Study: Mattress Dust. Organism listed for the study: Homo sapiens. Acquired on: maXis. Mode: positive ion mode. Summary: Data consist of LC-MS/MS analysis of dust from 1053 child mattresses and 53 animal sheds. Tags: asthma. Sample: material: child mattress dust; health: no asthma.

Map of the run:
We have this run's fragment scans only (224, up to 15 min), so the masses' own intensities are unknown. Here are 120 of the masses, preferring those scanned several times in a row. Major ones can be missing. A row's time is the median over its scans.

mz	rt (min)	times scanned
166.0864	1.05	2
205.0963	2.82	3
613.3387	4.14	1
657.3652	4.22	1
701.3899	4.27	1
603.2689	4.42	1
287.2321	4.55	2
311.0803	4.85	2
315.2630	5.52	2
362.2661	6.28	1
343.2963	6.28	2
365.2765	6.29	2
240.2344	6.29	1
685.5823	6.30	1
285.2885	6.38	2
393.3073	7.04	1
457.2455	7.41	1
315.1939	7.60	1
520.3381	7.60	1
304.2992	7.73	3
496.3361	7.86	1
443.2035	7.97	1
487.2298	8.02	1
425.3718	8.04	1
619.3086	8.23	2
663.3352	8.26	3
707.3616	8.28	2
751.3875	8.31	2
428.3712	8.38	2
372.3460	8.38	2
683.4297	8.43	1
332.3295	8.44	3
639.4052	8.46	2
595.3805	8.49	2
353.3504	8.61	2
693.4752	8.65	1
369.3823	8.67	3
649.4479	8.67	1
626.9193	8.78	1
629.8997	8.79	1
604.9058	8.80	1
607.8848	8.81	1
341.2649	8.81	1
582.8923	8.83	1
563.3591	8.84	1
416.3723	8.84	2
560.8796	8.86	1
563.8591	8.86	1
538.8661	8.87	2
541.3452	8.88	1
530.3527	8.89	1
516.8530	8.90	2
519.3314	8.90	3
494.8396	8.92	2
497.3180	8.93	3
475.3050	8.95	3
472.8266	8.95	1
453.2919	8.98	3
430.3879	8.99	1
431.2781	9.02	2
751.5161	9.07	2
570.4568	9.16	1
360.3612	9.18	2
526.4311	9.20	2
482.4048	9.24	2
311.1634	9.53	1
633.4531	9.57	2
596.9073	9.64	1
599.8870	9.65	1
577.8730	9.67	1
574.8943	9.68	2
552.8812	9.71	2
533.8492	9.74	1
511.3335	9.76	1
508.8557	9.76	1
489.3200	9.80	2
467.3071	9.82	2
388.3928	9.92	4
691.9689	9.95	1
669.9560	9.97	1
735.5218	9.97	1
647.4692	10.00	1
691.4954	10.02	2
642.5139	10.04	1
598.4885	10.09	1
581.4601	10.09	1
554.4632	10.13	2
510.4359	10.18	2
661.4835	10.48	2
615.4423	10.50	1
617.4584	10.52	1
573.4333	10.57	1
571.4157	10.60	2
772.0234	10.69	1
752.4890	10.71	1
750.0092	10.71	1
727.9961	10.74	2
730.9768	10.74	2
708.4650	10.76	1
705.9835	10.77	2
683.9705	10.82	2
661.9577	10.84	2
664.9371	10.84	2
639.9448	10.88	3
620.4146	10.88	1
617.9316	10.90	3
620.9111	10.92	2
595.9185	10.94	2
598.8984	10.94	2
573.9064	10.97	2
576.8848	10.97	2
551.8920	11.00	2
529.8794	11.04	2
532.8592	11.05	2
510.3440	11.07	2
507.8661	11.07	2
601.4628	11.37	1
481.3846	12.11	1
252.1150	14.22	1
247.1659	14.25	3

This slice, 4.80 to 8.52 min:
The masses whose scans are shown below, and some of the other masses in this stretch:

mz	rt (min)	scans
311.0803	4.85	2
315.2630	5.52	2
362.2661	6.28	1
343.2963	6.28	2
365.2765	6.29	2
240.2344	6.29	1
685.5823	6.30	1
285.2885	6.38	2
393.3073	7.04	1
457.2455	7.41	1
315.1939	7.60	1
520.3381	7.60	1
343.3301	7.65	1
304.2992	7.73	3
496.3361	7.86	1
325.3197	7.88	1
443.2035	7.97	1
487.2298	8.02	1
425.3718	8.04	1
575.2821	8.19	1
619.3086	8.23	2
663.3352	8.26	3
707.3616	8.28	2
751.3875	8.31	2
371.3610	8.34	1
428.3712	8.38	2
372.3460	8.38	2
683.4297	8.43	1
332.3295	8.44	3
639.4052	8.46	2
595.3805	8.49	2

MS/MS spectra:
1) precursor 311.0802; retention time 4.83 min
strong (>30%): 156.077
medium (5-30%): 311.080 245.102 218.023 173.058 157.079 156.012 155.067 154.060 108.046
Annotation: [M+H]+ of C12H14N4O4S, probably Sulfadimethoxine, COc1cc(NS(=O)(=O)c2ccc(N)cc2)nc(OC)n1. Class: Benzene and substituted derivatives.
Peak assignments: 154.060 = C6H8N3O2+ from *Nc1cc(OC)nc(OC)n1; 156.012 = C6H6NO2S+ from *S(=O)(=O)c1ccc(N)cc1; 156.077 = C6H10N3O2+ from *Nc1cc(OC)nc(OC)n1; 218.023 = C6H8N3O4S+ from *S(=O)(=O)Nc1cc(OC)nc(OC)n1; 245.102 = C12H13N4O2+ (H2O2S lost); 311.080 = C12H15N4O4S+ precursor
Ranked candidates for C12H14N4O4S [M+H]+: Sulfadimethoxine, COc1cc(NS(=O)(=O)c2ccc(N)cc2)nc(OC)n1, p=78%; sulphamoprine, COc1cc(OC)nc(NS(=O)(=O)c2ccc(N)cc2)n1, p=9%; Sulfadoxine, COc1ncnc(NS(=O)(=O)c2ccc(N)cc2)c1OC, p=5%; not listed, p=8%

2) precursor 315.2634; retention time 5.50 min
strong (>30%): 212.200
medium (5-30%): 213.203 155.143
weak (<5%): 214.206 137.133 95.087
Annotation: Tentatively 2-[3-(decanoylamino)propyl-dimethylazaniumyl]acetate, CCCCCCCCCC(=O)NCCC[N+](C)(C)CC(=O)[O-] (C17H34N2O3, [M+H]+).
Peak assignments: 155.143 = C10H19O+ (C7H16N2O2 lost); 212.200 = C13H26NO+ (C4H9NO2 lost)
Ranked candidates for C17H34N2O3 [M+H]+: 2-[3-(decanoylamino)propyl-dimethylazaniumyl]acetate, CCCCCCCCCC(=O)NCCC[N+](C)(C)CC(=O)[O-], p=54%; not listed, p=46%

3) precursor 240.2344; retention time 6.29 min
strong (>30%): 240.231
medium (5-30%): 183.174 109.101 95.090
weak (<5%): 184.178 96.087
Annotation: Best ion formula, uncertain: C15H30NO+. This scan alone may not settle the call.
Peak assignments: 109.101 = C8H13+ (C7H17NO lost); 183.174 = C12H23O+ (C3H7N lost); 240.231 = C15H30NO+ precursor

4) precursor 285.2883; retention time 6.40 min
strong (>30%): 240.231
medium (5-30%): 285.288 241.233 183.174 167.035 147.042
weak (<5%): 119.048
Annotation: [M+H]+ of C17H36N2O; probably N-[3-(Dimethylamino)propyl]dodecanamide, CCCCCCCCCCCC(=O)NCCCN(C)C or a near isomer. Class: Fatty Acyls.
Peak assignments: 183.174 = C12H23O+ (C5H14N2 lost); 240.231 = C15H30NO+ (C2H7N lost); 285.288 = C17H37N2O+ precursor

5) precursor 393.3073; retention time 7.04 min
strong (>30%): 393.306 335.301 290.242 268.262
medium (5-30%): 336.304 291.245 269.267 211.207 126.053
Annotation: [M+Na]+ of C21H42N2O3; a weak lead is Myristamidopropyl betaine, CCCCCCCCCCCCCC(=O)NCCC[N+](C)(C)CC(=O)[O-] or something close to it.
Peak assignments: 126.053 = C4H9NNaO2+; 211.207 = C14H27O+ (C7H15N2NaO2 lost); 268.262 = C17H34NO+ (C4H8NNaO2 lost); 290.242 = C17H33NNaO+ (C4H9NO2 lost); 335.301 = C19H40N2NaO+ (C2H2O2 lost); 393.306 = C21H42N2NaO3+ precursor

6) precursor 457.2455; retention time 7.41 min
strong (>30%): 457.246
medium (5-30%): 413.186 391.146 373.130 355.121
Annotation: Best ion formula, uncertain: C29H33N2O3+. This scan alone may not settle the call.

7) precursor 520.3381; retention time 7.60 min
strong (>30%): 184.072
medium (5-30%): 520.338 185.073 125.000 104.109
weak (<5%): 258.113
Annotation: Likely formula C26H50NO7P ([M+H]+, ion C26H51NO7P+). Class: Glycerophospholipids.
Peak assignments: 125.000 = C2H6O4P+; 184.072 = C5H15NO4P+; 520.338 = C26H51NO7P+ precursor

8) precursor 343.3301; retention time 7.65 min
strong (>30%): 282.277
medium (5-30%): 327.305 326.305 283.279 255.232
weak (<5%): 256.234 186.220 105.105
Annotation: Likely formula C20H42N2O2 ([M+H]+, ion C20H43N2O2+).
Peak assignments: 255.232 = C16H31O2+ (C4H12N2 lost); 282.277 = C18H36NO+ (C2H7NO lost); 326.305 = C20H40NO2+ (NH3 lost)

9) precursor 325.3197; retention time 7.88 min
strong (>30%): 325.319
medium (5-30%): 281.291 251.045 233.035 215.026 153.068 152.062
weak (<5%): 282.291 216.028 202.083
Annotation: Composition C20H41N2O+; not identified further. This scan alone may not settle the call.

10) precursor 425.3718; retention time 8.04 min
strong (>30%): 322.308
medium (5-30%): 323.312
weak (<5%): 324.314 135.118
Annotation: [M+H]+ of C25H48N2O3; a weak lead is CCCCCCCCC=CCCCCCCCC(=O)NCCC[N+](C)(C)CC(=O)[O-] or something close to it.
Peak assignments: 322.308 = C21H40NO+ (C4H9NO2 lost)

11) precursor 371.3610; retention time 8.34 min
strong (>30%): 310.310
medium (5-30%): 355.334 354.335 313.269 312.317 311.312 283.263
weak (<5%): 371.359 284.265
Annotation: Likely formula C22H46N2O2 ([M+H]+, ion C22H47N2O2+).
Peak assignments: 283.263 = C18H35O2+ (C4H12N2 lost); 310.310 = C20H40NO+ (C2H7NO lost); 354.335 = C22H44NO2+ (NH3 lost); 355.334 = C21H43N2O2+ (CH4 lost); 371.359 = C22H47N2O2+ precursor

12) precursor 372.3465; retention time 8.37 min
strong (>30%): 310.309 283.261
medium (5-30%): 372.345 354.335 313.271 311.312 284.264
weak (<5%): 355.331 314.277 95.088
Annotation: Likely formula C22H45NO3 ([M+H]+, ion C22H46NO3+).
Peak assignments: 283.261 = C18H35O2+ (C4H11NO lost); 310.309 = C20H40NO+ (C2H6O2 lost); 313.271 = C19H37O3+ (C3H9N lost); 354.335 = C22H44NO2+ (H2O lost); 372.345 = C22H46NO3+ precursor
Ranked candidates for C22H46NO3 [M]+: 2-hexadecanoyloxyethyl-(2-hydroxyethyl)-dimethylazanium, CCCCCCCCCCCCCCCC(=O)OCC[N+](C)(C)CCO, p=11%; not listed, p=89%

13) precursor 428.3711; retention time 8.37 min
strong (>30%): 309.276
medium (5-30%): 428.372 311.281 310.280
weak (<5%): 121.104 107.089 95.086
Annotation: [M]+ of C25H50NO4; a weak lead is CCCCCCCCC=CCCCCCCCC(=O)OCC[N+](C)(CCO)CCO or something close to it.
Peak assignments: 309.276 = C20H37O2+ (C5H13NO2 lost); 428.372 = C25H50NO4+ precursor

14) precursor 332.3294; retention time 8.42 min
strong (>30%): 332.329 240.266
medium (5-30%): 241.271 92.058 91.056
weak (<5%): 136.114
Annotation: [M]+ of C23H42N; a weak lead is dodecyl-[(4-ethylphenyl)methyl]-dimethylazanium, CCCCCCCCCCCC[N+](C)(C)Cc1ccc(CC)cc1 or something close to it. This scan alone may not settle the call.
Peak assignments: 91.056 = C7H7+; 240.266 = C16H34N+ (C7H8 lost); 332.329 = C23H42N+ precursor

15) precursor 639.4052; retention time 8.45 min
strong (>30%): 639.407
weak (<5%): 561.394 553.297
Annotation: Tentatively Nonoxynol-9, CCCCCCCCCc1ccc(OCCOCCOCCOCCOCCOCCOCCOCCOCCO)cc1 (C33H60O10, [M+Na]+). This scan alone may not settle the call.
Peak assignments: 553.297 = C27H46NaO10+ (C6H14 lost); 639.407 = C33H60NaO10+ precursor
Ranked candidates for C33H60O10 [M+Na]+: Nonoxynol-9, CCCCCCCCCc1ccc(OCCOCCOCCOCCOCCOCCOCCOCCOCCO)cc1, p=55%; CCCCCCCCCc1ccccc1OCCOCCOCCOCCOCCOCCOCCOCCOCCO, p=3%; not listed, p=42%

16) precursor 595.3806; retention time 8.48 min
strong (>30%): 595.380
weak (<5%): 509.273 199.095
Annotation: Composition C33H55O9+; not identified further. This scan alone may not settle the call.
Peak assignments: 199.095 = C10H15O4+; 509.273 = C27H41O9+ (C6H14 lost); 595.380 = C33H55O9+ precursor

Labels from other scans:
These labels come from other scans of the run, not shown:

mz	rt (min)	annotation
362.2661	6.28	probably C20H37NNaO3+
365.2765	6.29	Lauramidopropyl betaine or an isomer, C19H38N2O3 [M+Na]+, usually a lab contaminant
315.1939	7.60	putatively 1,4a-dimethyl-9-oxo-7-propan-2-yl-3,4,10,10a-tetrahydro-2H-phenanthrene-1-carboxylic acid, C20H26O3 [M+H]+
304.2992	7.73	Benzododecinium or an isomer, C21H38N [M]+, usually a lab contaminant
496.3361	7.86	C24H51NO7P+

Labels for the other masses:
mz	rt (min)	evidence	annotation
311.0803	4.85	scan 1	likely Sulfadimethoxine, C12H14N4O4S [M+H]+, often an added standard
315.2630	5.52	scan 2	tentatively 2-[3-(decanoylamino)propyl-dimethylazaniumyl]acetate, C17H34N2O3 [M+H]+, usually a lab contaminant
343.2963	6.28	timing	probably [M+H]+ of the molecule that gives 365.2765 (Lauramidopropyl betaine or an isomer), usually a lab contaminant
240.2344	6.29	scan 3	tentatively C15H30NO+
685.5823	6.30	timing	probably [2M+H]+ of the molecule that gives 365.2765 (Lauramidopropyl betaine or an isomer), usually a lab contaminant
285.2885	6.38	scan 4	likely N-[3-(Dimethylamino)propyl]dodecanamide or an isomer, C17H36N2O [M+H]+, usually a lab contaminant
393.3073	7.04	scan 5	tentatively Myristamidopropyl betaine or an isomer, C21H42N2O3 [M+Na]+, usually a lab contaminant
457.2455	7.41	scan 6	tentatively C29H33N2O3+
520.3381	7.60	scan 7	probably C26H50NO7P [M+H]+
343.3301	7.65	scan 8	probably C20H42N2O2 [M+H]+
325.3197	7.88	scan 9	probably C20H41N2O+
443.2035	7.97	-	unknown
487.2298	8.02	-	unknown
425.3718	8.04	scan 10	tentatively CCCCCCCCC=CCCCCCCCC(=O)NCCC[N+](C)(C)CC(=O)[O-] or an isomer, C25H48N2O3 [M+H]+, usually a lab contaminant
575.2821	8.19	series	likely an ethoxylated polymer, one of a series with steps of C2H4O
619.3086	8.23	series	likely an ethoxylated polymer, one of a series with steps of C2H4O
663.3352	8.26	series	likely an ethoxylated polymer, one of a series with steps of C2H4O
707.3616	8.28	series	likely an ethoxylated polymer, one of a series with steps of C2H4O
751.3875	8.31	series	likely an ethoxylated polymer, one of a series with steps of C2H4O
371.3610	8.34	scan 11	probably C22H46N2O2 [M+H]+
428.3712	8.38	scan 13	tentatively CCCCCCCCC=CCCCCCCCC(=O)OCC[N+](C)(CCO)CCO or an isomer, C25H50NO4 [M]+, usually a lab contaminant
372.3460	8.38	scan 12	probably C22H45NO3 [M+H]+
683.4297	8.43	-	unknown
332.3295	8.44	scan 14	tentatively dodecyl-[(4-ethylphenyl)methyl]-dimethylazanium or an isomer, C23H42N [M]+, usually a lab contaminant
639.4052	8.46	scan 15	tentatively Nonoxynol-9, C33H60O10 [M+Na]+, usually a lab contaminant
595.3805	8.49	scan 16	probably C33H55O9+

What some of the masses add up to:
- At 6.29 min, 3 masses probably come from one molecule, Lauramidopropyl betaine or an isomer (C19H38N2O3), usually a lab contaminant: 365.2765 [M+Na]+, 343.2963 [M+H]+ and 685.5823 [2M+H]+.